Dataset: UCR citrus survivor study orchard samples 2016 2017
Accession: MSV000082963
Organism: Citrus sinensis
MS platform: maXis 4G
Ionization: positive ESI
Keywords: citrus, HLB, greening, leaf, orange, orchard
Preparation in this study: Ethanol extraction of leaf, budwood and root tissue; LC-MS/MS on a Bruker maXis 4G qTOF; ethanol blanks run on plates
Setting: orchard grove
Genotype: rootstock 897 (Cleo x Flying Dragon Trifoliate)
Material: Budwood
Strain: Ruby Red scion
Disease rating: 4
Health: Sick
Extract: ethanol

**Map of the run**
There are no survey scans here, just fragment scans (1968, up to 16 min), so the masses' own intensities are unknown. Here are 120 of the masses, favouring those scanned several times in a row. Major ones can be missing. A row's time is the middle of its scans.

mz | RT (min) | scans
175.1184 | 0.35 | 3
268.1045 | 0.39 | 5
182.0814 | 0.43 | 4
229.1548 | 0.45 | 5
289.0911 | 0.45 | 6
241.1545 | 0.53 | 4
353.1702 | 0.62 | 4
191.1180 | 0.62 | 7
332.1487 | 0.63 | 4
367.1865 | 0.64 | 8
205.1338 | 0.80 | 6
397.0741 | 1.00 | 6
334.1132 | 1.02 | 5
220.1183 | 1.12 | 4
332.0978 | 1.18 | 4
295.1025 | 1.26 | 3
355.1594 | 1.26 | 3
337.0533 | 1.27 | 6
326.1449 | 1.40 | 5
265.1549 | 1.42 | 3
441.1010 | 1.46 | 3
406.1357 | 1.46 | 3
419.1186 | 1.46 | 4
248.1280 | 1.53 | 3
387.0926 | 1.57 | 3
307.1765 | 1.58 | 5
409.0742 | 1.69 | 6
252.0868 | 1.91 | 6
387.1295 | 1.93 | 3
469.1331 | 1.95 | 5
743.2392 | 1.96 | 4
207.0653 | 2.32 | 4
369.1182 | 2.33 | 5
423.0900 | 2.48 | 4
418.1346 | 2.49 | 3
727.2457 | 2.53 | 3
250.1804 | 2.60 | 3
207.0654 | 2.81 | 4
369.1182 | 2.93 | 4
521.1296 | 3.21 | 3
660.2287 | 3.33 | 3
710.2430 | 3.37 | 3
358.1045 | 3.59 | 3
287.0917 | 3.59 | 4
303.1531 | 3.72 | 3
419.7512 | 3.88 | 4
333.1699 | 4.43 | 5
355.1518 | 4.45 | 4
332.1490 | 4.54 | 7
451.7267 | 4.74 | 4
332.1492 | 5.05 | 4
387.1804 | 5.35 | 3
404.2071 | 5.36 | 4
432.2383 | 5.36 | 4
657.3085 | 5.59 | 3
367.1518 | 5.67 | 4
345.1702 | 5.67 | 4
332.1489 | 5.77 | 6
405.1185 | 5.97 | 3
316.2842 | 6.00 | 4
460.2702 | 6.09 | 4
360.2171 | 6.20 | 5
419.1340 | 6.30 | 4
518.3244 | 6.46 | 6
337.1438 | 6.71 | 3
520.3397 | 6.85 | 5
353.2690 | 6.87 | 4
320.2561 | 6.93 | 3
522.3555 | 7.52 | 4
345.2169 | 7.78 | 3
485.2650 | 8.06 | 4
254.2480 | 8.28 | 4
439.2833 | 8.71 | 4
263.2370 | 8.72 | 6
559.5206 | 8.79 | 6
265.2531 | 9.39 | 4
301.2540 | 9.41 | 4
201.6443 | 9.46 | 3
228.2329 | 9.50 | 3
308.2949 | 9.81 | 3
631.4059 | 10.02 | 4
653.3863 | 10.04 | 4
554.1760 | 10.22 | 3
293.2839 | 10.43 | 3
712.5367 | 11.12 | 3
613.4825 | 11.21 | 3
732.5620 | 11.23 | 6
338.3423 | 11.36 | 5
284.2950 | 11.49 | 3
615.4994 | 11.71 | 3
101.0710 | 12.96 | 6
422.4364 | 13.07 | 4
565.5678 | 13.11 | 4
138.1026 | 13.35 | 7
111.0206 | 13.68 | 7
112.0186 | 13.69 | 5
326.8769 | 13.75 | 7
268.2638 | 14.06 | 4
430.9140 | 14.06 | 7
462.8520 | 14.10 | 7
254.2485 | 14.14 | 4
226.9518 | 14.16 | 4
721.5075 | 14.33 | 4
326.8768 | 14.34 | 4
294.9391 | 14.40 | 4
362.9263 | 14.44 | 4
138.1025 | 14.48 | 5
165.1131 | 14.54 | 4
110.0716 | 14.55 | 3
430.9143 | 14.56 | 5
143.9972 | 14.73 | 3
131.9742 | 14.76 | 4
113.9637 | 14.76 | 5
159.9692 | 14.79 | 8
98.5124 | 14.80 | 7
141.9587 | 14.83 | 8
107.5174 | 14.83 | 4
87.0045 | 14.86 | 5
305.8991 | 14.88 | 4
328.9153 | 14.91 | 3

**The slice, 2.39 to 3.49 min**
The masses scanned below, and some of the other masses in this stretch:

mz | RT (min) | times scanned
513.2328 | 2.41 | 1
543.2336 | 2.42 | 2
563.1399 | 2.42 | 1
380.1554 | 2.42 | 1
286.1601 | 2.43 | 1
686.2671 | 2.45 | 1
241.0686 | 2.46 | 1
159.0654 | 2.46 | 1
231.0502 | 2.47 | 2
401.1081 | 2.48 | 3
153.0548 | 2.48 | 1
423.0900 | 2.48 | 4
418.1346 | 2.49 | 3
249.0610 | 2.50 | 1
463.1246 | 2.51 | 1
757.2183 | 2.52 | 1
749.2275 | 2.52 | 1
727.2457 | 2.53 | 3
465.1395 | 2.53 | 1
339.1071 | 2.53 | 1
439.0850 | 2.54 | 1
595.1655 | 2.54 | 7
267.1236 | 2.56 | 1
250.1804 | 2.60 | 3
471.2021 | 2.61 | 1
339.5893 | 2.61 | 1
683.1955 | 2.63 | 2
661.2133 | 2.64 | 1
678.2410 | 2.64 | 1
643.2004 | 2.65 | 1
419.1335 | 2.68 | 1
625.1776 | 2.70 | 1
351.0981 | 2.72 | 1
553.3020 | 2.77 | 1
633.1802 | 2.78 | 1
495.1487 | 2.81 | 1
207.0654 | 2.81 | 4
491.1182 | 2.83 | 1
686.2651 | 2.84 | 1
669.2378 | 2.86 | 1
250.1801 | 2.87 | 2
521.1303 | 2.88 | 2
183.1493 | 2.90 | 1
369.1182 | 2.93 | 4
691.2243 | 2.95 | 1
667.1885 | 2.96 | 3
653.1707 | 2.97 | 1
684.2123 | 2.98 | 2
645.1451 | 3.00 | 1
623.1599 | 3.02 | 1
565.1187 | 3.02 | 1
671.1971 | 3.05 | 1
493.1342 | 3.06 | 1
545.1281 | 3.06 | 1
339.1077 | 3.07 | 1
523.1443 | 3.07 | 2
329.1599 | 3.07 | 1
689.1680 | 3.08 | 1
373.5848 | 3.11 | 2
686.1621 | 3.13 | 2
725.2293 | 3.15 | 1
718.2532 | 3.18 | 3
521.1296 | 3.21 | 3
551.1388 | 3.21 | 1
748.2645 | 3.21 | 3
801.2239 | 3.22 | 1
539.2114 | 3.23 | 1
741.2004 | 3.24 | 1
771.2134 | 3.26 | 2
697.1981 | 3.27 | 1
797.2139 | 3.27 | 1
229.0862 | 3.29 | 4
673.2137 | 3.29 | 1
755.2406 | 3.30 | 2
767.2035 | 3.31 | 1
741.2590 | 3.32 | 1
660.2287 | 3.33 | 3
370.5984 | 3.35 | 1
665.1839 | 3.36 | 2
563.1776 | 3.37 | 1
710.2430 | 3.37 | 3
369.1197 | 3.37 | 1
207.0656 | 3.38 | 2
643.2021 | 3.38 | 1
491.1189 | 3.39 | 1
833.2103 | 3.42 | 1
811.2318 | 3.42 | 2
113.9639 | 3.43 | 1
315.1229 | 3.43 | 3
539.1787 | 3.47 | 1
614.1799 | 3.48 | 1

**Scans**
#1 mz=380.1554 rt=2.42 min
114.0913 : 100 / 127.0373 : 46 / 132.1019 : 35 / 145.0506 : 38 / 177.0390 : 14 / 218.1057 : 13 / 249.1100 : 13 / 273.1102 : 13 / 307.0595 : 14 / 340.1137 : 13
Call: Fragments with one fitting formula: 132.1019 C6H14NO2+.

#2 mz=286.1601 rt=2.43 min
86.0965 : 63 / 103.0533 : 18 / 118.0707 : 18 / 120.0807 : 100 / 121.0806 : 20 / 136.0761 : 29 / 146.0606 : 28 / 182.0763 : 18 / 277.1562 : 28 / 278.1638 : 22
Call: Fragments with one fitting formula: 136.0761 C8H10NO+, 120.0807 C8H10N+, 86.0965 C5H12N+. Often a marker: 136.0761 (tyrosine immonium), 120.0807 (phenylalanine immonium), 86.0965 (leucine or isoleucine immonium); isomers are possible.

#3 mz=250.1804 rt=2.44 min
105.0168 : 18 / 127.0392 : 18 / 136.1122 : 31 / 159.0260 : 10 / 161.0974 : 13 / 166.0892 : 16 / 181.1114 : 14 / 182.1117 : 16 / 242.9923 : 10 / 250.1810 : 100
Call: Fragments with one fitting formula: 136.1122 C9H14N+.

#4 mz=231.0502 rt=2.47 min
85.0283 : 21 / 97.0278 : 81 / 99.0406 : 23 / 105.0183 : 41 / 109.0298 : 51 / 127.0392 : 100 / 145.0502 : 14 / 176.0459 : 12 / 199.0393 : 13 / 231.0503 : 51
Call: Tentative composition C9H11O7+. Possibly formed in the source. (p = 0.90).
Peaks:
  231.0503: C9H11O7+ precursor
  145.0502: C6H9O4+
  127.0392: C6H7O3+
  105.0183: C3H5O4+
  97.0278: C5H5O2+
  85.0283: C4H5O2+

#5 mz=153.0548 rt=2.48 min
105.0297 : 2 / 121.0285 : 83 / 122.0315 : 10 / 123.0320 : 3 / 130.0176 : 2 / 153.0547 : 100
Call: Composition C8H9O3+; not identified further. Possibly formed in the source. (p = 1.00).
Peaks:
  153.0547: C8H9O3+ precursor
  121.0285: C7H5O2+

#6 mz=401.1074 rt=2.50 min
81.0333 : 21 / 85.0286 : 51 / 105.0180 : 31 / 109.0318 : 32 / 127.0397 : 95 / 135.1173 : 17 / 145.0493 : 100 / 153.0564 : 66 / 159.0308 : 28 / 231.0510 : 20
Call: Likely formula C17H20O11 ([M+H]+, ion C17H21O11+). (p = 0.95). Likely class: Organooxygen compounds.
Chance of each structure for C17H20O11 [M+H]+:
  COC(=O)c1ccccc1OC1OC(COC(=O)CC(=O)O)C(O)C(O)C1O (in silico): 0.18
  other: 0.82
Peaks:
  231.0510: C9H11O7+
  145.0493: C6H9O4+
  135.1173: C10H15+
  127.0397: C6H7O3+
  105.0180: C3H5O4+
  85.0286: C4H5O2+
  81.0333: C5H5O+

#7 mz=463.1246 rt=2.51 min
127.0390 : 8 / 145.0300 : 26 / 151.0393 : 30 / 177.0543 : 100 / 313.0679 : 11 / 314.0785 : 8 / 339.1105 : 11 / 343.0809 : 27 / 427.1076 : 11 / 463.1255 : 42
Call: Composition C22H23O11+; not identified further. (p = 1.00). Likely class: Flavonoids.
Peaks:
  463.1255: C22H23O11+ precursor
  343.0809: C18H15O7+
  177.0543: C10H9O3+
  151.0393: C8H7O3+
  127.0390: C6H7O3+

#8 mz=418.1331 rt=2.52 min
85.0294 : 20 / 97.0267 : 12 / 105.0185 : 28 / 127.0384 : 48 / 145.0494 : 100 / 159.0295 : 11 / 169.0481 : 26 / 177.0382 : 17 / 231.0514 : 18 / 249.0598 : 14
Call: Elutes with scan 6, and the two masses fit one molecule, C17H20O11, as [M+H]+ there and [M+NH4]+ here. So this ion is probably C17H24NO11+.
Chance of each structure for C17H20O11 [M+NH4]+:
  COC(=O)c1ccccc1OC1OC(COC(=O)CC(=O)O)C(O)C(O)C1O (in silico): 0.10
  COC(=O)c1ccc(OC2OC(COC(=O)CC(=O)O)C(O)C(O)C2O)cc1 (in silico): 0.03
  other: 0.87
Peaks:
  249.0598: C9H13O8+
  159.0295: C6H7O5+
  145.0494: C6H9O4+
  127.0384: C6H7O3+
  105.0185: C3H5O4+
  85.0294: C4H5O2+

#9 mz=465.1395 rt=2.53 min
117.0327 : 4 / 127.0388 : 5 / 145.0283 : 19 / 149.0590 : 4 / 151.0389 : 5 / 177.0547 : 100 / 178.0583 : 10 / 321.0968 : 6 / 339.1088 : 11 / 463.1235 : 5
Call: Likely formula C22H24O11 ([M+H]+, ion C22H25O11+). (p = 0.99). Likely class: Cinnamic acids and derivatives.
Chance of each structure for C22H24O11 [M+H]+:
  COc1cc(C=CC(=O)OCC2OC(Oc3c(C)occc3=O)C(O)C(O)C2O)ccc1O: 0.49
  other: 0.51
Peaks:
  339.1088: C16H19O8+
  321.0968: C16H17O7+
  177.0547: C10H9O3+
  151.0389: C8H7O3+
  145.0283: C9H5O2+
  127.0388: C6H7O3+

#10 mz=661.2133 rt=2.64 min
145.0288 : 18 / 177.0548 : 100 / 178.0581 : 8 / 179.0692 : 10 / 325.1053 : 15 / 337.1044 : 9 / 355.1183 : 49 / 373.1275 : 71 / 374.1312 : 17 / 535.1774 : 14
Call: Composition C32H37O15+; not identified further. (p = 0.98).
Peaks:
  373.1275: C20H21O7+
  355.1183: C20H19O6+
  177.0548: C10H9O3+
  145.0288: C9H5O2+

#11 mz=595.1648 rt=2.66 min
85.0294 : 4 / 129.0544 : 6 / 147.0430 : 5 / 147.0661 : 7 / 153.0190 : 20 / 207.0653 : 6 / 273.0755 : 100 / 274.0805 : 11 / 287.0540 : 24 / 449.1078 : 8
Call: Composition C27H31O15+; not identified further. (p = 1.00). Likely class: Flavonoids.
Peaks:
  449.1078: C21H21O11+
  287.0540: C15H11O6+
  273.0755: C15H13O5+
  207.0653: C11H11O4+
  153.0190: C7H5O4+
  147.0661: C6H11O4+
  129.0544: C6H9O3+
  85.0294: C4H5O2+

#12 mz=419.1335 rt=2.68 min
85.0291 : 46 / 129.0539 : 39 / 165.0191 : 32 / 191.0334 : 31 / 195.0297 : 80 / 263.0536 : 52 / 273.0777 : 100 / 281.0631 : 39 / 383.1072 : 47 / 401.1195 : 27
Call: Likely formula C21H22O9 ([M+H]+, ion C21H23O9+).

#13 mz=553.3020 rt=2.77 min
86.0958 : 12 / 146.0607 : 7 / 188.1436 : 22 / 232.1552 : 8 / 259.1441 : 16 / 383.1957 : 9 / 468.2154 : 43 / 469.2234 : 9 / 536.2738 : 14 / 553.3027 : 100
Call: Composition C30H41N4O6+; not identified further. (p = 0.93).
Peaks:
  553.3027: C30H41N4O6+ precursor
  536.2738: C30H38N3O6+
  469.2234: C28H29N4O3+
  383.1957: C22H27N2O4+
  259.1441: C15H19N2O2+
  232.1552: C11H22NO4+
  188.1436: C13H18N+
  146.0607: C9H8NO+
  86.0958: C5H12N+

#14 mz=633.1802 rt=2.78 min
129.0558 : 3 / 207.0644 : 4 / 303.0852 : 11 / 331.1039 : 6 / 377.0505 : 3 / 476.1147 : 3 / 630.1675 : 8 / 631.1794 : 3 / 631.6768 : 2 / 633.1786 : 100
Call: Tentative composition C28H34NaO15+. (p = 0.87).
Chance of each structure for C28H34O15 [M+Na]+:
  Hesperidin, COc1ccc(C2CC(=O)c3c(O)cc(OC4OC(COC5OC(C)C(O)C(O)C5O)C(O)C(O)C4O)cc3O2)cc1O: 0.10
  Clematin, COc1cc(C2CC(=O)c3c(O)cc(OC4OC(COC5OC(C)C(O)C(O)C5O)C(O)C(O)C4O)cc3O2)ccc1O: 0.05
  Neohesperidin, COc1ccc(C2CC(=O)c3c(O)cc(OC4OC(CO)C(O)C(O)C4OC4OC(C)C(O)C(O)C4O)cc3O2)cc1O: 0.04
  other: 0.81
Peaks:
  633.1786: C28H34NaO15+ precursor
  377.0505: C17H13O10+
  331.1039: C14H19O9+
  207.0644: C11H11O4+

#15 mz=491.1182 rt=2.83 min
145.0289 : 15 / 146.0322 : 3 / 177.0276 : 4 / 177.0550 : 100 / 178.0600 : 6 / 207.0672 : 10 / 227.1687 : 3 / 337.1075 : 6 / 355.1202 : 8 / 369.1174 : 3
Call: Tentative composition C23H23O12+. A better scan would help confirm this. (p = 0.81).
Peaks:
  337.1075: C20H17O5+
  177.0550: C10H9O3+
  145.0289: C9H5O2+

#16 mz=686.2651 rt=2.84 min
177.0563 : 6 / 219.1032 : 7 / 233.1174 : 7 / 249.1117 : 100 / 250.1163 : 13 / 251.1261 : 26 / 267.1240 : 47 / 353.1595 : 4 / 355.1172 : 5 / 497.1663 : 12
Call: Likely formula C31H40O16 ([M+NH4]+, ion C31H44NO16+). (p = 0.83).
Peaks:
  497.1663: C23H29O12+
  355.1172: C20H19O6+
  353.1595: C18H25O7+
  267.1240: C14H19O5+
  249.1117: C14H17O4+
  233.1174: C14H17O3+

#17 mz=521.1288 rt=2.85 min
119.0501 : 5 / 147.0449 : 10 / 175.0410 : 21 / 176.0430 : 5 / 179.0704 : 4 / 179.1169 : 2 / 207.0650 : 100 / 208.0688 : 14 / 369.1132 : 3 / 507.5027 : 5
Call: Likely formula C24H24O13 ([M+H]+, ion C24H25O13+). A better scan would help confirm this. (p = 0.76).
Peaks:
  207.0650: C11H11O4+
  147.0449: C9H7O2+
  119.0501: C8H7O+

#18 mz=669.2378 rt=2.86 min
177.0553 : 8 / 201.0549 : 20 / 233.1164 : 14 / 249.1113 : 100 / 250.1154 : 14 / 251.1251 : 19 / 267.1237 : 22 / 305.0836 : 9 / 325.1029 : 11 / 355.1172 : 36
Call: Appears at about the same time as scan 16, and the two masses fit one molecule, C31H40O16, as [M+NH4]+ there and [M+H]+ here. That would make the ion C31H41O16+.
Peaks:
  355.1172: C20H19O6+
  267.1237: C14H19O5+
  249.1113: C14H17O4+
  233.1164: C14H17O3+
  201.0549: C12H9O3+
  177.0553: C10H9O3+

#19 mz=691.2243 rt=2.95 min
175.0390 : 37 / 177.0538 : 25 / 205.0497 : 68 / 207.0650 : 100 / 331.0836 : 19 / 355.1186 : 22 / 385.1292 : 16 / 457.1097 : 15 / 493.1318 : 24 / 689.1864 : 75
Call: Tentative composition C33H39O16+. (p = 0.65).
Peaks:
  385.1292: C21H21O7+
  355.1186: C20H19O6+
  207.0650: C11H11O4+
  205.0497: C11H9O4+
  175.0390: C10H7O3+

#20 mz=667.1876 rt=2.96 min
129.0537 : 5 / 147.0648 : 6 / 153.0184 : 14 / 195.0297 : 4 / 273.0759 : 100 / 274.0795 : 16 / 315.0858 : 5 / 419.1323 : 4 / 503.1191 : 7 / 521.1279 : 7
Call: [M+H]+ of C30H34O17; a weak lead is 6''-O-Malonylnaringin, CC1OC(OC2C(Oc3cc(O)c4c(c3)OC(c3ccc(O)cc3)CC4=O)OC(COC(=O)CC(=O)O)C(O)C2O)C(O)C(O)C1O or something close to it. (p = 0.53).
Chance of each structure for C30H34O17 [M+H]+:
  6''-O-Malonylnaringin, CC1OC(OC2C(Oc3cc(O)c4c(c3)OC(c3ccc(O)cc3)CC4=O)OC(COC(=O)CC(=O)O)C(O)C2O)C(O)C(O)C1O: 0.34
  other: 0.66
Peaks:
  521.1279: C24H25O13+
  503.1191: C24H23O12+
  419.1323: C21H23O9+
  315.0858: C17H15O6+
  273.0759: C15H13O5+
  195.0297: C9H7O5+
  153.0184: C7H5O4+
  147.0648: C6H11O4+

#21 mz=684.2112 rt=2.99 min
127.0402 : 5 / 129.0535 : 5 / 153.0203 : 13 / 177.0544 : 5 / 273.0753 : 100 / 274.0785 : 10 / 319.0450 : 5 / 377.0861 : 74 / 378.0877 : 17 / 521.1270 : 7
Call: Likely formula C30H34O17 ([M+NH4]+, ion C30H38NO17+). (p = 0.82).
Chance of each structure for C30H34O17 [M+NH4]+:
  6''-O-Malonylnaringin, CC1OC(OC2C(Oc3cc(O)c4c(c3)OC(c3ccc(O)cc3)CC4=O)OC(COC(=O)CC(=O)O)C(O)C2O)C(O)C(O)C1O: 0.11
  CC1OC(Oc2ccc(C3CC(=O)c4c(O)cc(OC5OC(COC(=O)CC(=O)O)C(O)C(O)C5O)cc4O3)cc2)C(O)C(O)C1O (in silico): 0.04
  other: 0.85
Peaks:
  377.0861: C18H17O9+
  319.0450: C15H11O8+
  273.0753: C15H13O5+
  177.0544: C10H9O3+

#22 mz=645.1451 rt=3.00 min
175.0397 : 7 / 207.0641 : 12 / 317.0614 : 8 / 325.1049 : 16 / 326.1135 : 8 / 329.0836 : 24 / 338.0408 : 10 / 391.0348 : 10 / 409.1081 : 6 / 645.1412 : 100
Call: Likely formula C28H30O16 ([M+Na]+, ion C28H30NaO16+). A better scan would help confirm this. (p = 0.89).
Peaks:
  645.1412: C28H30NaO16+ precursor
  409.1081: C26H17O5+
  329.0836: C12H18NaO9+
  326.1135: C17H19NaO5+•
  325.1049: C17H18NaO5+
  175.0397: C10H7O3+

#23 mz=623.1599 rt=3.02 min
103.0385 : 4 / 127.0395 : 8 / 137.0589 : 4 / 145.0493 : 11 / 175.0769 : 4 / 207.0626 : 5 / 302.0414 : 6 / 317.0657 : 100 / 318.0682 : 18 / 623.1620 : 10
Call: [M+H]+ of C28H30O16; a weak lead is COc1cc(-c2oc3cc(O)cc(O)c3c(=O)c2OC2OC(COC(=O)CC(C)(O)CC(=O)O)C(O)C(O)C2O)ccc1O or something close to it. (p = 0.55).
Peaks:
  623.1620: C28H31O16+ precursor
  317.0657: C16H13O7+
  145.0493: C6H9O4+
  137.0589: C8H9O2+
  127.0395: C6H7O3+
  103.0385: C4H7O3+

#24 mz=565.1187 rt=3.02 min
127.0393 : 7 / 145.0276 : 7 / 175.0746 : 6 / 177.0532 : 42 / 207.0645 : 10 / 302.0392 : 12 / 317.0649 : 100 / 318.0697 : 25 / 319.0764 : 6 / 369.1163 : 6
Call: Tentative composition C25H25O15+. A better scan would help confirm this. (p = 0.80).
Chance of each structure for C25H24O15 [M+H]+:
  Isorhamnetin 3-(6''-malonylglucoside), COc1cc(-c2oc3cc(O)cc(O)c3c(=O)c2OC2OC(COC(=O)CC(=O)O)C(O)C(O)C2O)ccc1O: 0.09
  COc1c(-c2ccc(O)c(O)c2)oc2cc(OC3OC(COC(=O)CC(=O)O)C(O)C(O)C3O)cc(O)c2c1=O: 0.03
  other: 0.88
Peaks:
  317.0649: C16H13O7+
  207.0645: C11H11O4+
  175.0746: C11H11O2+
  145.0276: C9H5O2+
  127.0393: C6H7O3+

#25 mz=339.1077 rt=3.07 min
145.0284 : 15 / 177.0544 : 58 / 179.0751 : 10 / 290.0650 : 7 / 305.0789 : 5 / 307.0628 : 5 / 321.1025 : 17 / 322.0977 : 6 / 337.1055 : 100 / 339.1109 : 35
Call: Likely formula C16H18O8 ([M+H]+, ion C16H19O8+).

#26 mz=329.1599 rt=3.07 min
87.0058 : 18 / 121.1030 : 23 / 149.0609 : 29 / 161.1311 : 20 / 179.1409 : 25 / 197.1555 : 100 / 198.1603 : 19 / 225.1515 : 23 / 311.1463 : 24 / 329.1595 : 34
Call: Tentative composition C16H25O7+.

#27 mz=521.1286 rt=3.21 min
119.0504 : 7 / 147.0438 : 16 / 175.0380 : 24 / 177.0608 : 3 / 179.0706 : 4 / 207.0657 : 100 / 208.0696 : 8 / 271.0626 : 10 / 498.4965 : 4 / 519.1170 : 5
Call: Composition C24H25O13+; not identified further. A better scan would help confirm this. (p = 0.96).
Peaks:
  207.0657: C11H11O4+
  179.0706: C10H11O3+
  147.0438: C9H7O2+

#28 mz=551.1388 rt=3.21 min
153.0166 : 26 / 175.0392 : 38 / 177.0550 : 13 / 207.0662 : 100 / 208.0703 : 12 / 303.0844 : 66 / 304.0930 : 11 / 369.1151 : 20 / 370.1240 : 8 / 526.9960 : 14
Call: Likely formula C25H26O14 ([M+H]+, ion C25H27O14+). A better scan would help confirm this. (p = 0.75).
Peaks:
  207.0662: C11H11O4+
  177.0550: C10H9O3+
  175.0392: C10H7O3+

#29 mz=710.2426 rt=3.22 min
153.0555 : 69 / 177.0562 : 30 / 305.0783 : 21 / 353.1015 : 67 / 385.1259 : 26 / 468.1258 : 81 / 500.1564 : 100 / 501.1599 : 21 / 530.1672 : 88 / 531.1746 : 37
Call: Fragments with one fitting formula: 153.0555 C8H9O3+.

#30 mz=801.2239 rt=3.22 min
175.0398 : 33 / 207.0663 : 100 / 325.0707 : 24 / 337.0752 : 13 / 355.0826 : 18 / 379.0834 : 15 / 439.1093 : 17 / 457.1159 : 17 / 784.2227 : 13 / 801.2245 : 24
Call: Likely formula C38H40O19 ([M+H]+, ion C38H41O19+). (p = 0.96). Likely class: Flavonoids.
Chance of each structure for C38H40O19 [M+H]+:
  COc1cc(C=CC(=O)OC2C(c3c(O)c(C4OC(CO)C(O)C(O)C4O)c(O)c4c(=O)cc(-c5ccc(O)cc5)oc34)OC(CO)C(O)C2O)cc(OC)c1O: 0.14
  COc1cc(C=CC(=O)OC2C(c3c(O)c(C4OC(CO)C(O)C(O)C4O)c4oc(-c5ccc(O)cc5)cc(=O)c4c3O)OC(CO)C(O)C2O)cc(OC)c1O: 0.09
  other: 0.77
Peaks:
  801.2245: C38H41O19+ precursor
  784.2227: C38H40O18+•
  439.1093: C16H23O14+
  379.0834: C21H15O7+
  355.0826: C19H15O7+
  325.0707: C18H13O6+
  207.0663: C11H11O4+
  175.0398: C10H7O3+

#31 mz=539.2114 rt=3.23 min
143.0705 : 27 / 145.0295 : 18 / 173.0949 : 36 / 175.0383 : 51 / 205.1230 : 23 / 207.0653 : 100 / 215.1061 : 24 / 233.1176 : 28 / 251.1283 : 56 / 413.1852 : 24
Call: Tentative composition C26H35O12+. (p = 0.84).
Peaks:
  251.1283: C14H19O4+
  233.1176: C14H17O3+
  215.1061: C14H15O2+
  207.0653: C11H11O4+
  205.1230: C13H17O2+
  175.0383: C10H7O3+
  145.0295: C9H5O2+
  143.0705: C7H11O3+

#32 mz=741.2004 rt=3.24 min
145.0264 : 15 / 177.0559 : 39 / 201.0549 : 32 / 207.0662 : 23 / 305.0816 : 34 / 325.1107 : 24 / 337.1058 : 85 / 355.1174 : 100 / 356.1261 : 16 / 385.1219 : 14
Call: Tentative composition C34H38NaO17+. This ion alone may not settle the call. (p = 0.65).
Peaks:
  356.1261: C20H20O6+•
  355.1174: C20H19O6+
  325.1107: C10H22NaO10+
  305.0816: C19H13O4+
  207.0662: C11H11O4+
  201.0549: C12H9O3+
  145.0264: C7H6NaO2+

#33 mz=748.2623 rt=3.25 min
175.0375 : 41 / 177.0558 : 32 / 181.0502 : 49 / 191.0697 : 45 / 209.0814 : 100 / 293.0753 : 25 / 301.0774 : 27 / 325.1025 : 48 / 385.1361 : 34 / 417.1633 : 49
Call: Tentative composition C32H46NO19+. A better scan would help confirm this. (p = 0.74).
Peaks:
  417.1633: C18H27NO10+•
  385.1361: C14H25O12+
  301.0774: C9H17O11+
  293.0753: C10H15NO9+•
  209.0814: C11H13O4+
  191.0697: C11H11O3+
  181.0502: C9H9O4+
  177.0558: C10H9O3+

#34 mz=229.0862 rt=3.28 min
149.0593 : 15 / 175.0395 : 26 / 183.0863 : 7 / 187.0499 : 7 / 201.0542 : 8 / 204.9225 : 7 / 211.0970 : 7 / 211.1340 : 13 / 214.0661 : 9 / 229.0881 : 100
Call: Mass differences fit C2H4 to 201.0542.

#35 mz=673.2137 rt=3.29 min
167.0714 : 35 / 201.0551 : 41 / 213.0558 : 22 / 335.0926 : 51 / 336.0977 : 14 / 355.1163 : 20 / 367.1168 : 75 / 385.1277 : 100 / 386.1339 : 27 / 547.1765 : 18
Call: Tentative composition C33H37O15+. (p = 0.79).
Peaks:
  385.1277: C21H21O7+
  367.1168: C21H19O6+
  355.1163: C20H19O6+
  335.0926: C20H15O5+
  213.0558: C13H9O3+
  201.0551: C12H9O3+
  167.0714: C9H11O3+

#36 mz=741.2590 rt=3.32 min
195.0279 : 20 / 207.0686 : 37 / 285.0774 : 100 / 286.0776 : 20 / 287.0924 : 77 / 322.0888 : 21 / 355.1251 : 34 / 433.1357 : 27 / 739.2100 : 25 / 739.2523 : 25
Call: Tentative composition C34H45O18+. (p = 0.58).
Peaks:
  433.1357: C18H25O12+
  355.1251: C13H23O11+
  322.0888: C12H18O10+•
  287.0924: C16H15O5+
  285.0774: C16H13O5+

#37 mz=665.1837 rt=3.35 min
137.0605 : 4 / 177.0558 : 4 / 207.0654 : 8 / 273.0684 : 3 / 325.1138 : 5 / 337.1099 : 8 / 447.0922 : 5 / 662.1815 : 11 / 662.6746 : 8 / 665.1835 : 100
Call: Composition C32H34NaO14+; not identified further. This ion alone may not settle the call. (p = 0.92).
Peaks:
  665.1835: C32H34NaO14+ precursor
  337.1099: C11H22NaO10+
  325.1138: C12H21O10+
  207.0654: C11H11O4+
  177.0558: C10H9O3+
  137.0605: C8H9O2+

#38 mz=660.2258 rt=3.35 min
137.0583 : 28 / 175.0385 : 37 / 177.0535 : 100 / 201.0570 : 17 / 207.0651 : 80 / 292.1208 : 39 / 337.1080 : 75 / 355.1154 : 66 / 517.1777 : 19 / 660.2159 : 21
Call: Composition C32H38NO14+; not identified further. A better scan would help confirm this.

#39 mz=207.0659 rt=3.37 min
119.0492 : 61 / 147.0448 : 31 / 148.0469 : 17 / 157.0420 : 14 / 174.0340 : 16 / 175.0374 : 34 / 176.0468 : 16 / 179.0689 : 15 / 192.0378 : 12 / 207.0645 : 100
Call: Composition C11H11O4+; not identified further.

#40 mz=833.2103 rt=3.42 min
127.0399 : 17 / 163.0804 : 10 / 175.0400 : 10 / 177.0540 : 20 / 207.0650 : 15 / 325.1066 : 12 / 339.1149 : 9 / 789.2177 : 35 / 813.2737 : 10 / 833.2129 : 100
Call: Likely formula C36H42O21 ([M+Na]+, ion C36H42NaO21+). This ion alone may not settle the call. (p = 0.77).
Peaks:
  833.2129: C36H42NaO21+ precursor
  325.1066: C19H17O5+
  207.0650: C11H11O4+
  177.0540: C10H9O3+
  175.0400: C10H7O3+
  127.0399: C6H7O3+

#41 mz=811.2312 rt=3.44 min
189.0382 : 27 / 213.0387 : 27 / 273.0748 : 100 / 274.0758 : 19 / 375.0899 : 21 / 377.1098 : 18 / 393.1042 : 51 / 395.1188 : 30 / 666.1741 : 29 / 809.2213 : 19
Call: Tentative composition C36H43O21+. (p = 0.58).
Peaks:
  395.1188: C15H23O12+
  393.1042: C15H21O12+
  377.1098: C15H21O11+
  273.0748: C15H13O5+
  213.0387: C9H9O6+

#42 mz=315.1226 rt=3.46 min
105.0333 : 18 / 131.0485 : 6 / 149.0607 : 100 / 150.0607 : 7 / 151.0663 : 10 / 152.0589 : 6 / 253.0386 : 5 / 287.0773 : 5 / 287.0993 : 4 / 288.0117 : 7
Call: [M+H]+ of C18H18O5; a weak lead is Diethylene glycol dibenzoate, O=C(OCCOCCOC(=O)c1ccccc1)c1ccccc1 or something close to it. A better scan would help confirm this. (p = 0.54).
Chance of each structure for C18H18O5 [M+H]+:
  Diethylene glycol dibenzoate, O=C(OCCOCCOC(=O)c1ccccc1)c1ccccc1: 0.39
  other: 0.61
Peaks:
  149.0607: C9H9O2+
  131.0485: C9H7O+
  105.0333: C7H5O+

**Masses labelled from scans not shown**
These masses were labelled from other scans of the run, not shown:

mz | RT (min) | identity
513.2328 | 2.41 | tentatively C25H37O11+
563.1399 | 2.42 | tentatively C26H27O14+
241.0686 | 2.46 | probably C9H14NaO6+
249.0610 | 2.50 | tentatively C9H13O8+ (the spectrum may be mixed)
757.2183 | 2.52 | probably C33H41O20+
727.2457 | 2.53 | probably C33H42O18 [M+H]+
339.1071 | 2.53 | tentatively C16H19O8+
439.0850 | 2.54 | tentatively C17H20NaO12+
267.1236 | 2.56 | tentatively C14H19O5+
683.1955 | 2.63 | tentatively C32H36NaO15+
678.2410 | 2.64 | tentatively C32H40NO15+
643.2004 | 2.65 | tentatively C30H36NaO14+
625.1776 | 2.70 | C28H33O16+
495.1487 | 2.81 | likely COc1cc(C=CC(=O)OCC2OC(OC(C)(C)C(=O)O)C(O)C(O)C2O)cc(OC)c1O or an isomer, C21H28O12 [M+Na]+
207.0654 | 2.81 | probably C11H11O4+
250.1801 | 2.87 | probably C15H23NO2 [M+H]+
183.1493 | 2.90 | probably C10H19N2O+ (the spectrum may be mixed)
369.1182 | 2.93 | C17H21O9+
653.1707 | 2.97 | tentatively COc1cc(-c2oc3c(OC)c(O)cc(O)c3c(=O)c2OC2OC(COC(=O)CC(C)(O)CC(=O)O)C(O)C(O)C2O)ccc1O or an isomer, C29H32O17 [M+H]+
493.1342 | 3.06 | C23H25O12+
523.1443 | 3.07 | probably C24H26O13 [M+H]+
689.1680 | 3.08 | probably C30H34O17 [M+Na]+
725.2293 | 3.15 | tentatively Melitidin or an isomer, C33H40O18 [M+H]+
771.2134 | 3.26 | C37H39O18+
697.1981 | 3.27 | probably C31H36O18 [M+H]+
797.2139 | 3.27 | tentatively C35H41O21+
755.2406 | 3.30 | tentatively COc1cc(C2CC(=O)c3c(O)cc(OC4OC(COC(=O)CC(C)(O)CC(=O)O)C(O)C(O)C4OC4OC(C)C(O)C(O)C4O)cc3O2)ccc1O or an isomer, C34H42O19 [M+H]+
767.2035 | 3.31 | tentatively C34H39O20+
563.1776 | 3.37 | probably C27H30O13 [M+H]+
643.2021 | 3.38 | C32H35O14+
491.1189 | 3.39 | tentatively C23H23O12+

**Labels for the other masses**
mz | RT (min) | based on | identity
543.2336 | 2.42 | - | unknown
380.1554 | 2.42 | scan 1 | unknown
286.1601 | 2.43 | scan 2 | unknown
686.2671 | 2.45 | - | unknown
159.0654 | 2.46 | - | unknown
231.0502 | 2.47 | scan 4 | tentatively C9H11O7+
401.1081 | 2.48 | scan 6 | probably C17H20O11 [M+H]+
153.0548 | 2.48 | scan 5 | C8H9O3+
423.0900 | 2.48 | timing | probably [M+Na]+ of the molecule that gives 401.1081 (C17H20O11)
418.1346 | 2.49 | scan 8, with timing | probably [M+NH4]+ of the molecule that gives 401.1081 (C17H20O11)
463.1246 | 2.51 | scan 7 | C22H23O11+
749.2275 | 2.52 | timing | probably [M+Na]+ of the molecule that gives 727.2457 (C33H42O18)
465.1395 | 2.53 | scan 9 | probably C22H24O11 [M+H]+
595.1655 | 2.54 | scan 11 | C27H31O15+
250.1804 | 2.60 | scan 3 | unknown
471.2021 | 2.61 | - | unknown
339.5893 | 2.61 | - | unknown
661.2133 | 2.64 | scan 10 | C32H37O15+
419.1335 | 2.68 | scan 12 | probably C21H22O9 [M+H]+
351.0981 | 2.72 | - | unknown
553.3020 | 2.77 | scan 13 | C30H41N4O6+
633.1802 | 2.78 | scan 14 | tentatively C28H34NaO15+
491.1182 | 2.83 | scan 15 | tentatively C23H23O12+
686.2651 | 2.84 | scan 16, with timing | probably [M+NH4]+ of the molecule that gives 669.2378 (C31H40O16)
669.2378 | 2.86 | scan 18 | probably C31H40O16 [M+H]+
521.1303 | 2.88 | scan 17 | probably C24H24O13 [M+H]+
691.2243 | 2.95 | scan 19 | tentatively C33H39O16+
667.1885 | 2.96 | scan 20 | tentatively 6''-O-Malonylnaringin or an isomer, C30H34O17 [M+H]+
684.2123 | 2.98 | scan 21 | probably C30H34O17 [M+NH4]+
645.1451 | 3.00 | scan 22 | probably C28H30O16 [M+Na]+
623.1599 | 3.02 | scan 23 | tentatively COc1cc(-c2oc3cc(O)cc(O)c3c(=O)c2OC2OC(COC(=O)CC(C)(O)CC(=O)O)C(O)C(O)C2O)ccc1O or an isomer, C28H30O16 [M+H]+
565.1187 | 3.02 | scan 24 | tentatively C25H25O15+
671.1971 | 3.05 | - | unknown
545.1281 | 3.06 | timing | probably [M+Na]+ of the molecule that gives 523.1443 (C24H26O13)
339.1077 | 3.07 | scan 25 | probably C16H18O8 [M+H]+
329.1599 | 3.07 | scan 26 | tentatively C16H25O7+
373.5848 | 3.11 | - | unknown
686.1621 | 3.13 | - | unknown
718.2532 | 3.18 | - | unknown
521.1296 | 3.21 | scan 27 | probably C24H25O13+
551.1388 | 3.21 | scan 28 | probably C25H26O14 [M+H]+
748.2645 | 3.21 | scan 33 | tentatively C32H46NO19+
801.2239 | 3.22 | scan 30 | probably C38H40O19 [M+H]+
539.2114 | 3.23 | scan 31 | tentatively C26H35O12+
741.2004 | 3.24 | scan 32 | tentatively C34H38NaO17+
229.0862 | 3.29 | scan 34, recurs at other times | unknown (perhaps background, or a peak's tail)
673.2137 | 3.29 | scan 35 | tentatively C33H37O15+
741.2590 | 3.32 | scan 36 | tentatively C34H45O18+
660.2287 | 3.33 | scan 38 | probably C32H38NO14+
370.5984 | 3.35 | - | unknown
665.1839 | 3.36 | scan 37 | probably C32H34NaO14+
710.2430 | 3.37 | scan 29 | unknown
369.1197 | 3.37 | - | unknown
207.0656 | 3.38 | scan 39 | probably C11H11O4+
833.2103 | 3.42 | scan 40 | probably C36H42O21 [M+Na]+
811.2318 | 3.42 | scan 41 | tentatively C36H43O21+
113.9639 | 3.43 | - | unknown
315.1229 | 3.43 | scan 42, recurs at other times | tentatively Diethylene glycol dibenzoate or an isomer, C18H18O5 [M+H]+, usually a lab contaminant (perhaps background, or a peak's tail)
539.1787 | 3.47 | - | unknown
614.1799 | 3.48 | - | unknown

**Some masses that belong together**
- At 2.48 min, 3 masses probably come from one molecule, C17H20O11: 401.1081 [M+H]+, 423.0900 [M+Na]+ and 418.1346 [M+NH4]+.
- At 2.53 min, 2 masses probably come from one molecule, C33H42O18: 727.2457 [M+H]+ and 749.2275 [M+Na]+.
- At 2.86 min, 2 masses probably come from one molecule, C31H40O16: 669.2378 [M+H]+ and 686.2651 [M+NH4]+.
- At 3.07 min, 2 masses probably come from one molecule, C24H26O13: 523.1443 [M+H]+ and 545.1281 [M+Na]+.